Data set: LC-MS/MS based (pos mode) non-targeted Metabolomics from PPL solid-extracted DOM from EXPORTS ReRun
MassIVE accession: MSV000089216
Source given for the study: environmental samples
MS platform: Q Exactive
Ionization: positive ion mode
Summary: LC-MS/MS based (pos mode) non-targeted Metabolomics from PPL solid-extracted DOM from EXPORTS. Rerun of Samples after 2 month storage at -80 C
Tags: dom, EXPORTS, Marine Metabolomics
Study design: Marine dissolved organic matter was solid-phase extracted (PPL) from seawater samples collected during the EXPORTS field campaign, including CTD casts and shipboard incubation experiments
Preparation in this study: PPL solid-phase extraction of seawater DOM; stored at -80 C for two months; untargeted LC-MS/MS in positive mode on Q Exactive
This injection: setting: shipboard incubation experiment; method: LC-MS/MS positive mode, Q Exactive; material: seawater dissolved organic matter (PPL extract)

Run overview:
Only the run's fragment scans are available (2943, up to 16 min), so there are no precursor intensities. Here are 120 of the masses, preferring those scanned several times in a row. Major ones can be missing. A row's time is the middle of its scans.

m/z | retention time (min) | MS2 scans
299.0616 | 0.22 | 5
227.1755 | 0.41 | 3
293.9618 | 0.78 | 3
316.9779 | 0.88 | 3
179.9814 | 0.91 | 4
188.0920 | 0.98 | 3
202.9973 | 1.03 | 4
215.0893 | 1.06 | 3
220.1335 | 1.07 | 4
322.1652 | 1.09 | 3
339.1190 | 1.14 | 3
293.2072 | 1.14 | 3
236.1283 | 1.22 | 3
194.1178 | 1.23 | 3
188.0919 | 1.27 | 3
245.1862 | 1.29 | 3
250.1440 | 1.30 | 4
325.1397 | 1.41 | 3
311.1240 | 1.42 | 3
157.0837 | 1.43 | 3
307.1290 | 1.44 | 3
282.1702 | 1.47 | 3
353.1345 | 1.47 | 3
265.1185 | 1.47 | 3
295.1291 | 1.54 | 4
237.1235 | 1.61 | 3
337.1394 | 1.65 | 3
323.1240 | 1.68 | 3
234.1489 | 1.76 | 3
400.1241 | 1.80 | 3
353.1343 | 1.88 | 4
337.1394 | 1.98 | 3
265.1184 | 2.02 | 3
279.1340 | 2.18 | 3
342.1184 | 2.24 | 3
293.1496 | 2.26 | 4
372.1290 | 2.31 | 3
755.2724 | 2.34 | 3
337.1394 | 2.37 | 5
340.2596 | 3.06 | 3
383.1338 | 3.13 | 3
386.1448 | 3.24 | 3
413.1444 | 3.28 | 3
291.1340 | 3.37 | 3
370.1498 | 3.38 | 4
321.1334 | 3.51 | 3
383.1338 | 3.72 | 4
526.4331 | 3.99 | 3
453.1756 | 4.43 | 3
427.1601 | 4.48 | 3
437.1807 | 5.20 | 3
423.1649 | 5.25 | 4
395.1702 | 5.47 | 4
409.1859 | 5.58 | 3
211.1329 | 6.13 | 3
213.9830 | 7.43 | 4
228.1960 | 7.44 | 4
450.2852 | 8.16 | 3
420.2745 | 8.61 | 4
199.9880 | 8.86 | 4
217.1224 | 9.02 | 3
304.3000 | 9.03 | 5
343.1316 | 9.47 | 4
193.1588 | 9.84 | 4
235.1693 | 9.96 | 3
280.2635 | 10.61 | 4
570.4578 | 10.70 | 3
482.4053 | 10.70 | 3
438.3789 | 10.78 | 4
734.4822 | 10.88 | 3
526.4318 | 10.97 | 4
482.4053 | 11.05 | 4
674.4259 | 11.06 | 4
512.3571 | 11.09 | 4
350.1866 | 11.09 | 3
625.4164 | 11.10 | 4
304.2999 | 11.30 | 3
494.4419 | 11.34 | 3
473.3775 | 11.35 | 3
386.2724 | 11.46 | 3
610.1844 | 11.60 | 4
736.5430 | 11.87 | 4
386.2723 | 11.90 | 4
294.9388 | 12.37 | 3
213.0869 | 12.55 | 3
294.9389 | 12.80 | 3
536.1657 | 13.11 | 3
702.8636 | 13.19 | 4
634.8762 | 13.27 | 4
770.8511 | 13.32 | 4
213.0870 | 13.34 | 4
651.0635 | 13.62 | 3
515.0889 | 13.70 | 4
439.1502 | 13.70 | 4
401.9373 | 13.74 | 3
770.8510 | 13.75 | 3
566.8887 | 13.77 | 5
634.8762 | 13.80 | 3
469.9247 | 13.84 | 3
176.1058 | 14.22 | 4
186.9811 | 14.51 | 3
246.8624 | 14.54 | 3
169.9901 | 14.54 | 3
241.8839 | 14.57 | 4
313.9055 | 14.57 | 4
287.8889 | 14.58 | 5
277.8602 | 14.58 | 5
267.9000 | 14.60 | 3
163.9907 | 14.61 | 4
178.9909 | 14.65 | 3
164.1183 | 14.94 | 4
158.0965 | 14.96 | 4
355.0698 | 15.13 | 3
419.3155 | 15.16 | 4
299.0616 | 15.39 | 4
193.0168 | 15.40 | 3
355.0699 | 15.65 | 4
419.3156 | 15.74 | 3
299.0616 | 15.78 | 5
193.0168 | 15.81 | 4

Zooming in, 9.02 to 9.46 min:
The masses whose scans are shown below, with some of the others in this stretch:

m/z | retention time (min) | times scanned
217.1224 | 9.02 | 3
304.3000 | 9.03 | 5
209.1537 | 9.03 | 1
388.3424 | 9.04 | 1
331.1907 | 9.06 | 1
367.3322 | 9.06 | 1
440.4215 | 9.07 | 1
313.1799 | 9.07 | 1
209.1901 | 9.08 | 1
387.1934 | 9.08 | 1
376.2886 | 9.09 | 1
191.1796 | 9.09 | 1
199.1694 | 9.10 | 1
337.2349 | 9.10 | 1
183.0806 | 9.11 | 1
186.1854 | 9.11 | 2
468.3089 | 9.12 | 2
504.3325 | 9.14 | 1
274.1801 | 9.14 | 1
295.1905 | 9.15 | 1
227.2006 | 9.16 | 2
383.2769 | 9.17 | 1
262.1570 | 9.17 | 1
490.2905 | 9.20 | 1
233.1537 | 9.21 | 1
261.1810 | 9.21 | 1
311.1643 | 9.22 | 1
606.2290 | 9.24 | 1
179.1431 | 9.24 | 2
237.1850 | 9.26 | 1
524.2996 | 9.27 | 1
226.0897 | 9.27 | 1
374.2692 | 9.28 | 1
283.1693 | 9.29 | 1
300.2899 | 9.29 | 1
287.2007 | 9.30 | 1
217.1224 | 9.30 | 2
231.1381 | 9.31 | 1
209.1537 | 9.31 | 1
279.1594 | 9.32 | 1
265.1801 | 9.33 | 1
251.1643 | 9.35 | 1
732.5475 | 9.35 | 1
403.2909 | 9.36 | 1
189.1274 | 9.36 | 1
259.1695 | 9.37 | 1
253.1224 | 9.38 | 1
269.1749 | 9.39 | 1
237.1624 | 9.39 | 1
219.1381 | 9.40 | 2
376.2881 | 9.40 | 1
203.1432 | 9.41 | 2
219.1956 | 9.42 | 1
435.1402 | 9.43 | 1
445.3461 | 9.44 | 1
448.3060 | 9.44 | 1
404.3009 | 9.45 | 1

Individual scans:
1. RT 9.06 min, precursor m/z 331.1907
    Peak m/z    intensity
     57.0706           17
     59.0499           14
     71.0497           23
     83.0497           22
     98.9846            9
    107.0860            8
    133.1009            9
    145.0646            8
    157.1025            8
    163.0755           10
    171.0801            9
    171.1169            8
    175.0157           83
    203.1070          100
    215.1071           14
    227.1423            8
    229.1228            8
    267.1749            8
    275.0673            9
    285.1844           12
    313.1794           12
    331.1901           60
Composition C20H27O4+; not identified further.
Peaks: 57.0706 = C4H9+; 59.0499 = C3H7O+; 71.0497 = C4H7O+; 83.0497 = C5H7O+; 107.0860 = C8H11+; 133.1009 = C10H13+ (loss of C10H14O4); 145.0646 = C10H9O+ (loss of C10H18O3); 157.1025 = C12H13+ (loss of C8H14O4); 163.0755 = C10H11O2+ (loss of C10H16O2); 171.0801 = C12H11O+ (loss of C8H16O3); 171.1169 = C13H15+ (loss of C7H12O4); 203.1070 = C13H15O2+ (loss of C7H12O2); 215.1071 = C14H15O2+ (loss of C6H12O2); 229.1228 = C15H17O2+ (loss of C5H10O2); 267.1749 = C19H23O+ (loss of CH2O2 + H2O); 331.1901 = precursor

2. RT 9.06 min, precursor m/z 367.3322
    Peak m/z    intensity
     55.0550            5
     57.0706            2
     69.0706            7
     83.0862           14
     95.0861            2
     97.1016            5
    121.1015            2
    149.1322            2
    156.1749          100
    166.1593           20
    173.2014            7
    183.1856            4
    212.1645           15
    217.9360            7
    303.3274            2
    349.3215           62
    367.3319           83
Composition C22H43N2O2+; not identified further. Class: Lactams.
Peaks: 55.0550 = C4H7+; 69.0706 = C5H9+; 83.0862 = C6H11+; 97.1016 = C7H13+; 156.1749 = C10H22N+; 166.1593 = C11H20N+; 173.2014 = C10H25N2+ (loss of C12H18O2); 212.1645 = C12H22NO2+ (loss of C10H21N); 349.3215 = C22H41N2O+ (loss of H2O); 367.3319 = precursor

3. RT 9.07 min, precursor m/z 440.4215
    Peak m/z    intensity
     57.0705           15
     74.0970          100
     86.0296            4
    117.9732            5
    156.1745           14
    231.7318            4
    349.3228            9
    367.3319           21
By mass alone: 74.0970 C4H12N+, 57.0705 C4H9+. Ranked ion formulas (unconfirmed): C26H54N3O2+, score 0.34. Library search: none.

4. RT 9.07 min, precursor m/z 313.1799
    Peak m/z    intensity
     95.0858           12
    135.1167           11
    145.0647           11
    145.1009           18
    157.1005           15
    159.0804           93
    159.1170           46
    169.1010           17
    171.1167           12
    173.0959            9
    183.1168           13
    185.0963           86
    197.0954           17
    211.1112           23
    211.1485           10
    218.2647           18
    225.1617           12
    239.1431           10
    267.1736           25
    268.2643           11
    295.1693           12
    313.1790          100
Composition C20H25O3+; not identified further.
Peaks: 95.0858 = C7H11+; 135.1167 = C10H15+ (loss of C10H10O3); 145.0647 = C10H9O+ (loss of C10H16O2); 145.1009 = C11H13+ (loss of C9H12O3); 159.0804 = C11H11O+ (loss of C9H14O2); 159.1170 = C12H15+ (loss of C8H10O3); 169.1010 = C13H13+ (loss of C7H12O3); 171.1167 = C13H15+ (loss of C7H10O3); 173.0959 = C12H13O+ (loss of C8H12O2); 183.1168 = C14H15+ (loss of C6H10O3); 185.0963 = C13H13O+ (loss of C7H12O2); 211.1485 = C16H19+ (loss of C4H6O3); 239.1431 = C17H19O+ (loss of C3H6O2); 295.1693 = C20H23O2+ (loss of H2O); 313.1790 = precursor

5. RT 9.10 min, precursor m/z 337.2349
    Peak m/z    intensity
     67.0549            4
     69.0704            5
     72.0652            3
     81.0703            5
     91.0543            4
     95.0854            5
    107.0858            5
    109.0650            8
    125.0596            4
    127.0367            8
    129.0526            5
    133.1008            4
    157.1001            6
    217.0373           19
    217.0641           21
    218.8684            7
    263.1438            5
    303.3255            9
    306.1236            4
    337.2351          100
Best ion formula, uncertain: C18H34NaO4+. The call may need more than this one scan.

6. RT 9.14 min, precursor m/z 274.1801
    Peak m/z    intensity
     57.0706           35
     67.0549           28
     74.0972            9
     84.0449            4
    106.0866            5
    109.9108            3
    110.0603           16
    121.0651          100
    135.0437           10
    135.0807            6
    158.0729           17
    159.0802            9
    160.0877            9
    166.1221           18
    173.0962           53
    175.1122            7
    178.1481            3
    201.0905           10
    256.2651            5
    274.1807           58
Ion C17H24NO2+, likely [M+H]+ of C17H23NO2; structure open.
Peaks: 57.0706 = C4H9+; 67.0549 = C5H7+; 74.0972 = C4H12N+; 106.0866 = C4H12NO2+ (loss of C13H12); 110.0603 = C6H8NO+ (loss of C11H16O); 121.0651 = C8H9O+ (loss of C9H15NO); 135.0437 = C8H7O2+ (loss of C9H17N); 135.0807 = C9H11O+ (loss of C8H13NO); 158.0729 = C11H10O+•; 159.0802 = C11H11O+ (loss of C6H13NO); 173.0962 = C12H13O+ (loss of C5H11NO); 175.1122 = C12H15O+ (loss of C5H9NO); 274.1807 = precursor
Chance of each structure for C17H23NO2 [M+H]+: 6-(4-methoxyphenyl)-N-(2-methylpropyl)hexa-3,5-dienamide, COc1ccc(C=CC=CCC(=O)NCC(C)C)cc1: 39%; not listed: 61%

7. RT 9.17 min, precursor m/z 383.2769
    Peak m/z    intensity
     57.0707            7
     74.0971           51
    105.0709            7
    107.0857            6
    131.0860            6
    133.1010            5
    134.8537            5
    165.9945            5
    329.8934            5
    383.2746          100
By mass alone: 131.0860 C10H11+, 107.0857 C8H11+, 74.0971 C4H12N+. No formula scored well. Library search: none.

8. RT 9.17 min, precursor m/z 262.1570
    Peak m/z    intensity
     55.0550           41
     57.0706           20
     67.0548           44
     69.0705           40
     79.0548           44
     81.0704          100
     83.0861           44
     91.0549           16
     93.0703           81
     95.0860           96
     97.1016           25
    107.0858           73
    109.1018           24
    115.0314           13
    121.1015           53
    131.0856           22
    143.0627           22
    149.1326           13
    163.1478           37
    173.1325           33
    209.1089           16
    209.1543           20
By mass alone: 149.1326 C11H17+, 131.0856 C10H11+, 121.1015 C9H13+, 109.1018 C8H13+, 107.0858 C8H11+, 97.1016 C7H13+, 95.0860 C7H11+, 93.0703 C7H9+, 91.0549 C7H7+, 83.0861 C6H11+, 81.0704 C6H9+, 79.0548 C6H7+, 69.0705 C5H9+, 67.0548 C5H7+. No formula scored well. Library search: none.

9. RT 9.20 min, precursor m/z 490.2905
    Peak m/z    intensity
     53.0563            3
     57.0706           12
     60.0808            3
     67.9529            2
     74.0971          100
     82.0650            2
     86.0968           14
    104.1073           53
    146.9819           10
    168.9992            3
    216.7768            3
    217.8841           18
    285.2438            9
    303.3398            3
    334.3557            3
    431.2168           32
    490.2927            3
Tentatively the lipid LPC 14:0 (C22H46NO7P, [M+Na]+).
Peaks: 57.0706 = C4H9+; 74.0971 = C4H12N+; 86.0968 = C5H12N+; 104.1073 = C5H14NO+; 146.9819 = C2H5NaO4P+; 285.2438 = C17H33O3+; 490.2927 = precursor

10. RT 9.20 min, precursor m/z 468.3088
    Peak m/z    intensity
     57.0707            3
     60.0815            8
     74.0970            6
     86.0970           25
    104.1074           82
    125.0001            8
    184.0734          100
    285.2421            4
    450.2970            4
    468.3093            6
Appears at about the same time as scan 9, and the two masses fit one molecule, C22H46NO7P, as [M+Na]+ there and [M+H]+ here. LPC 14:0, C22H46NO7P, [M+H]+; lysophosphatidylcholine by its class-specific fragments.
Peaks: 60.0815 = C3H10N+; 74.0970 = C4H12N+; 86.0970 = C5H12N+; 104.1074 = C5H14NO+; 125.0001 = C2H6O4P+; 184.0734 = C5H15NO4P+; 468.3093 = precursor

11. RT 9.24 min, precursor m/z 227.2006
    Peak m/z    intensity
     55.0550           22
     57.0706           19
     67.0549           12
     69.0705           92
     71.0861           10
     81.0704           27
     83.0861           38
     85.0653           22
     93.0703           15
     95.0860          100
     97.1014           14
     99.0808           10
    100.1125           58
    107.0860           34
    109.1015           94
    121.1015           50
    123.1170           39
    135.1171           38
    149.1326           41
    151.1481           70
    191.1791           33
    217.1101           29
Ion C14H27O2+, likely [M+H]+ of C14H26O2; structure open.
Peaks: 55.0550 = C4H7+ (loss of C10H20O2); 57.0706 = C4H9+ (loss of C10H18O2); 67.0549 = C5H7+ (loss of C9H20O2); 69.0705 = C5H9+ (loss of C9H18O2); 71.0861 = C5H11+ (loss of C9H16O2); 81.0704 = C6H9+ (loss of C8H18O2); 83.0861 = C6H11+ (loss of C8H16O2); 85.0653 = C5H9O+ (loss of C9H18O); 93.0703 = C7H9+; 95.0860 = C7H11+ (loss of C7H16O2); 97.1014 = C7H13+ (loss of C7H14O2); 99.0808 = C6H11O+ (loss of C8H16O); 107.0860 = C8H11+; 109.1015 = C8H13+ (loss of C6H14O2); 121.1015 = C9H13+; 123.1170 = C9H15+ (loss of C5H12O2); 149.1326 = C11H17+; 151.1481 = C11H19+ (loss of C3H8O2); 191.1791 = C14H23+ (loss of 2 H2O)

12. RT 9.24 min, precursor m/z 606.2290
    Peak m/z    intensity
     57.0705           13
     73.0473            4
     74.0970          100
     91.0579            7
By mass alone: 74.0970 C4H12N+, 57.0705 C4H9+. No formula scored well. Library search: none.

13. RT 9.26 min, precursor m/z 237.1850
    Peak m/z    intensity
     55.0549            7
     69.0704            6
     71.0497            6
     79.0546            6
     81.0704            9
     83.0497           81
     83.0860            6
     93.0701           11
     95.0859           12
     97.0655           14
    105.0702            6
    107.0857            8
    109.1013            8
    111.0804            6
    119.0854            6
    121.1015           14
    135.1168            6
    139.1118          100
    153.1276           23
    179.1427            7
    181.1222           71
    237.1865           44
Ion C15H25O2+, likely [M+H]+ of C15H24O2; structure open.
Peaks: 55.0549 = C4H7+ (loss of C11H18O2); 69.0704 = C5H9+ (loss of C10H16O2); 71.0497 = C4H7O+ (loss of C11H18O); 79.0546 = C6H7+ (loss of C9H18O2); 81.0704 = C6H9+ (loss of C9H16O2); 83.0497 = C5H7O+ (loss of C10H18O); 83.0860 = C6H11+ (loss of C9H14O2); 93.0701 = C7H9+ (loss of C8H16O2); 95.0859 = C7H11+ (loss of C8H14O2); 97.0655 = C6H9O+ (loss of C9H16O); 105.0702 = C8H9+ (loss of C7H16O2); 107.0857 = C8H11+ (loss of C7H14O2); 109.1013 = C8H13+ (loss of C7H12O2); 111.0804 = C7H11O+ (loss of C8H14O); 119.0854 = C9H11+ (loss of C6H14O2); 121.1015 = C9H13+ (loss of C6H12O2); 135.1168 = C10H15+ (loss of C5H10O2); 139.1118 = C9H15O+ (loss of C6H10O); 153.1276 = C10H17O+ (loss of C5H8O); 179.1427 = C12H19O+ (loss of C3H6O); 181.1222 = C11H17O2+ (loss of C4H8); 237.1865 = precursor

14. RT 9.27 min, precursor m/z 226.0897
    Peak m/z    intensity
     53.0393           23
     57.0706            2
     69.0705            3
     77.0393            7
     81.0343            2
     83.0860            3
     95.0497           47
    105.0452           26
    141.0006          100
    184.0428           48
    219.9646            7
Ion C11H16NO2S+, likely [M+H]+ of C11H15NO2S; structure open. Class: Benzene and substituted derivatives.
Peaks: 53.0393 = C4H5+ (loss of C7H11NO2S); 77.0393 = C6H5+ (loss of C5H11NO2S); 95.0497 = C6H7O+ (loss of C5H9NOS); 141.0006 = C6H5O2S+ (loss of C5H11N); 184.0428 = C8H10NO2S+ (loss of C3H6)
Chance of each structure for C11H15NO2S [M+H]+: N-pent-4-en-2-ylbenzenesulfonamide, C=CCC(C)NS(=O)(=O)c1ccccc1: 19%; not listed: 81%

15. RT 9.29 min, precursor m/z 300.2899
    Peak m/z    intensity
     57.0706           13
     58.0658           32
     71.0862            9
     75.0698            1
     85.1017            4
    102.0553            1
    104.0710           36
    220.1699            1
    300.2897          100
Composition C18H38NO2+; not identified further.
Peaks: 57.0706 = C4H9+; 58.0658 = C3H8N+; 71.0862 = C5H11+; 85.1017 = C6H13+; 104.0710 = C4H10NO2+ (loss of C14H28); 300.2897 = precursor
Chance of each structure: laurcetium, CCCCCCCCCCCC[N+](C)(C)CC(=O)OCC as [M]+: 6%; carboxymethyl-dimethyl-tetradecylazanium, CCCCCCCCCCCCCC[N+](C)(C)CC(=O)O as [M+H]+: 4%; not listed: 90%

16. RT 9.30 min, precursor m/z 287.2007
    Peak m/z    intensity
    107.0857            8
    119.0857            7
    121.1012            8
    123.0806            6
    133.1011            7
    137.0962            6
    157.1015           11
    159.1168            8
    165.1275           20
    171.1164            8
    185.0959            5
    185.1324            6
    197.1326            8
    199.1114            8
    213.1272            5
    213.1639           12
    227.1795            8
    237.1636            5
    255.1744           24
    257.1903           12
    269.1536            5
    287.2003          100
Composition C19H27O2+; not identified further.
Peaks: 107.0857 = C8H11+ (loss of C11H16O2); 119.0857 = C9H11+ (loss of C10H16O2); 121.1012 = C9H13+ (loss of C10H14O2); 123.0806 = C8H11O+ (loss of C11H16O); 133.1011 = C10H13+ (loss of C9H14O2); 137.0962 = C9H13O+ (loss of C10H14O); 157.1015 = C12H13+ (loss of C7H14O2); 159.1168 = C12H15+ (loss of C7H12O2); 165.1275 = C11H17O+ (loss of C8H10O); 171.1164 = C13H15+ (loss of C6H12O2); 185.0959 = C13H13O+ (loss of C6H14O); 185.1324 = C14H17+ (loss of C5H10O2); 197.1326 = C15H17+ (loss of C4H10O2); 199.1114 = C14H15O+ (loss of C5H12O); 213.1272 = C15H17O+ (loss of C4H10O); 213.1639 = C16H21+ (loss of C3H6O2); 227.1795 = C17H23+ (loss of C2H4O2); 255.1744 = C18H23O+ (loss of CH4O); 257.1903 = C18H25O+ (loss of CH2O); 287.2003 = precursor

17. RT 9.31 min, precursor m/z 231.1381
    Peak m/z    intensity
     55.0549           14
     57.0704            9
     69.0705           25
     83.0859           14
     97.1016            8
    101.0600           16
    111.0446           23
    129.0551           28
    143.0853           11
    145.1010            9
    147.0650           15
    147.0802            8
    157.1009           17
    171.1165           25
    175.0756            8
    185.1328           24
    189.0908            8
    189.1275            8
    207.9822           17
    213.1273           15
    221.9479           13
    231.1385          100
Composition C15H19O2+; not identified further.
Peaks: 55.0549 = C4H7+ (loss of C11H12O2); 57.0704 = C4H9+ (loss of C11H10O2); 69.0705 = C5H9+ (loss of C10H10O2); 83.0859 = C6H11+ (loss of C9H8O2); 97.1016 = C7H13+ (loss of C8H6O2); 101.0600 = C5H9O2+ (loss of C10H10); 111.0446 = C6H7O2+ (loss of C9H12); 143.0853 = C11H11+ (loss of C4H8O2); 145.1010 = C11H13+ (loss of C4H6O2); 147.0802 = C10H11O+ (loss of C5H8O); 157.1009 = C12H13+ (loss of C3H6O2); 171.1165 = C13H15+ (loss of C2H4O2); 175.0756 = C11H11O2+ (loss of C4H8); 185.1328 = C14H17+ (loss of CH2O2); 189.0908 = C12H13O2+ (loss of C3H6); 189.1275 = C13H17O+ (loss of C2H2O); 213.1273 = C15H17O+ (loss of H2O); 231.1385 = precursor

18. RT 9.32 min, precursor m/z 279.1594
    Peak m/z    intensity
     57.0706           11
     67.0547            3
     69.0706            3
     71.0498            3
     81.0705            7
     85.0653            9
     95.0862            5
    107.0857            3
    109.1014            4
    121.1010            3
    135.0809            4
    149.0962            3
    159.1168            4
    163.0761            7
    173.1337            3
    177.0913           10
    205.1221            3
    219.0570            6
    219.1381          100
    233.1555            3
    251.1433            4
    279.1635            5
Ion C16H23O4+, likely [M+H]+ of C16H22O4; structure open.
Peaks: 57.0706 = C4H9+; 81.0705 = C6H9+ (loss of C10H14O4); 85.0653 = C5H9O+ (loss of C11H14O3); 95.0862 = C7H11+ (loss of C9H12O4); 109.1014 = C8H13+ (loss of C8H10O4); 159.1168 = C12H15+ (loss of C4H8O4); 163.0761 = C10H11O2+ (loss of C6H12O2); 177.0913 = C11H13O2+ (loss of C5H10O2); 219.1381 = C14H19O2+ (loss of C2H4O2)

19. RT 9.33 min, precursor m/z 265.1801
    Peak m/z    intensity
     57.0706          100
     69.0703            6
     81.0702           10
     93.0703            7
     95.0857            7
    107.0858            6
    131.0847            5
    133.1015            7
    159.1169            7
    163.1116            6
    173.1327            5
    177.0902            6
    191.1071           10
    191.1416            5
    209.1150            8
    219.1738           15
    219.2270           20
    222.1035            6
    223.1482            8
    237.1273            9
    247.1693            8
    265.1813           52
Composition C16H25O3+; not identified further.
Peaks: 57.0706 = C4H9+; 69.0703 = C5H9+ (loss of C11H16O3); 81.0702 = C6H9+ (loss of C10H16O3); 93.0703 = C7H9+ (loss of C9H16O3); 95.0857 = C7H11+ (loss of C9H14O3); 107.0858 = C8H11+ (loss of C8H14O3); 133.1015 = C10H13+ (loss of C6H12O3); 159.1169 = C12H15+ (loss of C4H10O3); 163.1116 = C11H15O+ (loss of C5H10O2); 173.1327 = C13H17+ (loss of C3H8O3); 191.1071 = C12H15O2+ (loss of C4H10O); 247.1693 = C16H23O2+ (loss of H2O); 265.1813 = precursor

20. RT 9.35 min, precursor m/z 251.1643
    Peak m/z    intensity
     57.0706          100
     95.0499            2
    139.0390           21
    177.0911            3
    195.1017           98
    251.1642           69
Neutral formula C15H22O3 ([M+H]+); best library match 3,5-Di-Tert-Butyl-4-Hydroxybenzoic Acid, SMILES C(=O)(O)c1cc(C(C)(C)C)c(O)c(C(C)(C)C)c1.
Peaks: 57.0706 = C4H9+ (piece *C(C)(C)C); 95.0499 = C6H7O+ (loss of C9H16O2); 139.0390 = C7H7O3+ (loss of C8H16); 177.0911 = C11H13O2+ (loss of C4H10O); 195.1017 = C11H15O3+ (piece *c1cc(C(=O)O)cc(C(C)(C)C)c1O); 251.1642 = precursor

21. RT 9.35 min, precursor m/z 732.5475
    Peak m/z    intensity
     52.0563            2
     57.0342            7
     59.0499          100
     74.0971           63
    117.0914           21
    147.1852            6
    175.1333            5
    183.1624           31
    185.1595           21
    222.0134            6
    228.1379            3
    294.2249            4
Composition C36H78NO13+; not identified further.
Peaks: 57.0342 = C3H5O+; 59.0499 = C3H7O+; 117.0914 = C6H13O2+; 175.1333 = C9H19O3+

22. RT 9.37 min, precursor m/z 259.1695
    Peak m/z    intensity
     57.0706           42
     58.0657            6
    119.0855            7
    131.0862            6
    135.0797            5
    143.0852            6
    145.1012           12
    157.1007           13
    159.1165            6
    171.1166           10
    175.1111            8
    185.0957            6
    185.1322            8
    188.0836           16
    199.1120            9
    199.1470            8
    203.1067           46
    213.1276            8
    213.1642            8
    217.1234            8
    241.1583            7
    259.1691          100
Composition C17H23O2+; not identified further.
Peaks: 57.0706 = C4H9+; 119.0855 = C9H11+ (loss of C8H12O2); 131.0862 = C10H11+ (loss of C7H12O2); 143.0852 = C11H11+ (loss of C6H12O2); 145.1012 = C11H13+ (loss of C6H10O2); 157.1007 = C12H13+ (loss of C5H10O2); 159.1165 = C12H15+ (loss of C5H8O2); 171.1166 = C13H15+ (loss of C4H8O2); 185.1322 = C14H17+ (loss of C3H6O2); 188.0836 = C12H12O2+•; 199.1120 = C14H15O+ (loss of C3H8O); 203.1067 = C13H15O2+ (loss of C4H8); 213.1276 = C15H17O+ (loss of C2H6O); 213.1642 = C16H21+ (loss of CH2O2); 217.1234 = C14H17O2+ (loss of C3H6); 259.1691 = precursor

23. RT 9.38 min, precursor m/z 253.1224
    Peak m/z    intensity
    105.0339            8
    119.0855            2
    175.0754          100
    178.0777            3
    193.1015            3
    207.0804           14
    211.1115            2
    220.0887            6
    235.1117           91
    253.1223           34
Ion C17H17O2+, likely [M+H]+ of C17H16O2; structure open.
Peaks: 105.0339 = C7H5O+ (loss of C10H12O); 175.0754 = C11H11O2+ (loss of C6H6); 207.0804 = C15H11O+ (loss of C2H6O); 235.1117 = C17H15O+ (loss of H2O); 253.1223 = precursor

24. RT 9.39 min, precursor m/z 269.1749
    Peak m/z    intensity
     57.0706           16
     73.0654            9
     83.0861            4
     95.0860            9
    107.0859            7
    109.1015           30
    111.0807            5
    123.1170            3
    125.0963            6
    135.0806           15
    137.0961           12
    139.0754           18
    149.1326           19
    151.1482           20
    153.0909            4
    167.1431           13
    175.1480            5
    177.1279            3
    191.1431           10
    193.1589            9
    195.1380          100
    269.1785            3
Ion C15H25O4+, likely [M+H]+ of C15H24O4; structure open.
Peaks: 57.0706 = C4H9+; 73.0654 = C4H9O+ (loss of C11H16O3); 83.0861 = C6H11+ (loss of C9H14O4); 95.0860 = C7H11+ (loss of C8H14O4); 107.0859 = C8H11+ (loss of C7H14O4); 109.1015 = C8H13+ (loss of C7H12O4); 111.0807 = C7H11O+ (loss of C8H14O3); 125.0963 = C8H13O+ (loss of C7H12O3); 135.0806 = C9H11O+ (loss of C6H14O3); 137.0961 = C9H13O+ (loss of C6H12O3); 139.0754 = C8H11O2+ (loss of C7H14O2); 149.1326 = C11H17+ (loss of C4H8O4); 151.1482 = C11H19+ (loss of C4H6O4); 167.1431 = C11H19O+ (loss of C4H6O3); 175.1480 = C13H19+ (loss of C2H6O4); 191.1431 = C13H19O+ (loss of C2H6O3); 193.1589 = C13H21O+ (loss of C2H4O3); 195.1380 = C12H19O2+ (loss of C3H6O2); 269.1785 = precursor

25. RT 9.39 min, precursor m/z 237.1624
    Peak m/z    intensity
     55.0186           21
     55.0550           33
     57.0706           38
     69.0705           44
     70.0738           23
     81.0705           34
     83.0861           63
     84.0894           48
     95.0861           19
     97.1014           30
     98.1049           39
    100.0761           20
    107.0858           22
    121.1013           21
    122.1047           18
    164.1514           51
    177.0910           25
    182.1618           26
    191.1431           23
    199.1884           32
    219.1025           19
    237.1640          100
By mass alone: 121.1013 C9H13+, 107.0858 C8H11+, 97.1014 C7H13+, 95.0861 C7H11+, 83.0861 C6H11+, 81.0705 C6H9+, 69.0705 C5H9+. No formula scored well. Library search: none.

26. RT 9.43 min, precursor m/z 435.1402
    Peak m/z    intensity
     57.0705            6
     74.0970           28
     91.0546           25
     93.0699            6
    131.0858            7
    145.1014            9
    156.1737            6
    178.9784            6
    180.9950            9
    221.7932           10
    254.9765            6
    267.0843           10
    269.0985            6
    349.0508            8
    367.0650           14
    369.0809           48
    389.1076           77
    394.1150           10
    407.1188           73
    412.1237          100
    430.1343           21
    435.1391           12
By mass alone: 145.1014 C11H13+, 131.0858 C10H11+, 93.0699 C7H9+, 91.0546 C7H7+, 74.0970 C4H12N+, 57.0705 C4H9+. No formula scored well. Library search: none.

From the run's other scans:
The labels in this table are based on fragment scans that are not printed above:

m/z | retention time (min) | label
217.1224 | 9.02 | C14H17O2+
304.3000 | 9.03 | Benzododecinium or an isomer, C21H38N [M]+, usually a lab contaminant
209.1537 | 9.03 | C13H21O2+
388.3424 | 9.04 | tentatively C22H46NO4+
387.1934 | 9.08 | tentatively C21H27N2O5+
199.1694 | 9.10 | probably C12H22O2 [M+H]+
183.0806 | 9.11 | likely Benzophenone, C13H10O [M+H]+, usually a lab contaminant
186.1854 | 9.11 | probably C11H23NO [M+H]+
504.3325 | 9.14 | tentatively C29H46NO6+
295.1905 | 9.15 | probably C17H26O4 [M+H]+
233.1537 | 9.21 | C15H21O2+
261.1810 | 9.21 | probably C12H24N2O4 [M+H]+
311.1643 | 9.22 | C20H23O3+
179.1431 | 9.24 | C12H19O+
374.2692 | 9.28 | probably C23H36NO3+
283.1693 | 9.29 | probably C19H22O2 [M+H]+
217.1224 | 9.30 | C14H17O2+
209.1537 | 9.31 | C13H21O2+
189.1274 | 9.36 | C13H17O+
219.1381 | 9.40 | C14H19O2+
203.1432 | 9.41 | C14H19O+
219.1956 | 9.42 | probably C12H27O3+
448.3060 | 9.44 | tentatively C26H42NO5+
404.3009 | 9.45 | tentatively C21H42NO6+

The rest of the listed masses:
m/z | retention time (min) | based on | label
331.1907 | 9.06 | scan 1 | C20H27O4+
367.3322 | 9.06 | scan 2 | C22H43N2O2+
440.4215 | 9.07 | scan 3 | unlabelled
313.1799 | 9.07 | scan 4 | C20H25O3+
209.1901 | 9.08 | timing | probably [M+H-H2O]+ of the molecule that gives 227.2006 (C14H26O2)
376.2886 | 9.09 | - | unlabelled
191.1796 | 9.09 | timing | probably [M+H-2H2O]+ of the molecule that gives 227.2006 (C14H26O2)
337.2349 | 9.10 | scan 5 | tentatively C18H34NaO4+
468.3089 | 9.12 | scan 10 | LPC 14:0, C22H46NO7P [M+H]+
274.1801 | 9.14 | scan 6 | probably C17H23NO2 [M+H]+
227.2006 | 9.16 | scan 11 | probably C14H26O2 [M+H]+
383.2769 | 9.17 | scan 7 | unlabelled
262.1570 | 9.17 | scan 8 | unlabelled
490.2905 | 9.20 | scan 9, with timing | probably [M+Na]+ of the molecule that gives 468.3089 (LPC 14:0)
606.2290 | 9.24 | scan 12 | unlabelled
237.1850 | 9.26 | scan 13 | probably C15H24O2 [M+H]+
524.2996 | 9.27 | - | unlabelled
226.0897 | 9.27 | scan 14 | probably C11H15NO2S [M+H]+
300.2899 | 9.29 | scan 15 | C18H38NO2+
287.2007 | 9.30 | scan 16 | C19H27O2+
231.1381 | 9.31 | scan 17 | C15H19O2+
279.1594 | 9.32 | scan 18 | probably C16H22O4 [M+H]+
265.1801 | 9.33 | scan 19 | C16H25O3+
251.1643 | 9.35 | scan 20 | putatively 3,5-Di-Tert-Butyl-4-Hydroxybenzoic Acid, C15H22O3 [M+H]+, usually a lab contaminant
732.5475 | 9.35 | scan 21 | C36H78NO13+
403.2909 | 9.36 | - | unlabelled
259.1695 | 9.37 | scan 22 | C17H23O2+
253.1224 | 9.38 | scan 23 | probably C17H16O2 [M+H]+
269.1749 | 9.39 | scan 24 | probably C15H24O4 [M+H]+
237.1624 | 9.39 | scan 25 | unlabelled
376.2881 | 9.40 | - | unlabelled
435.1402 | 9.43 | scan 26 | unlabelled
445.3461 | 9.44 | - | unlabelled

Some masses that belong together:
- At 9.12 min, 2 masses probably come from one molecule, LPC 14:0 (C22H46NO7P): 468.3089 [M+H]+ and 490.2905 [M+Na]+.
- At 9.16 min, 3 masses probably come from one molecule, C14H26O2: 227.2006 [M+H]+, 209.1901 [M+H-H2O]+ and 191.1796 [M+H-2H2O]+.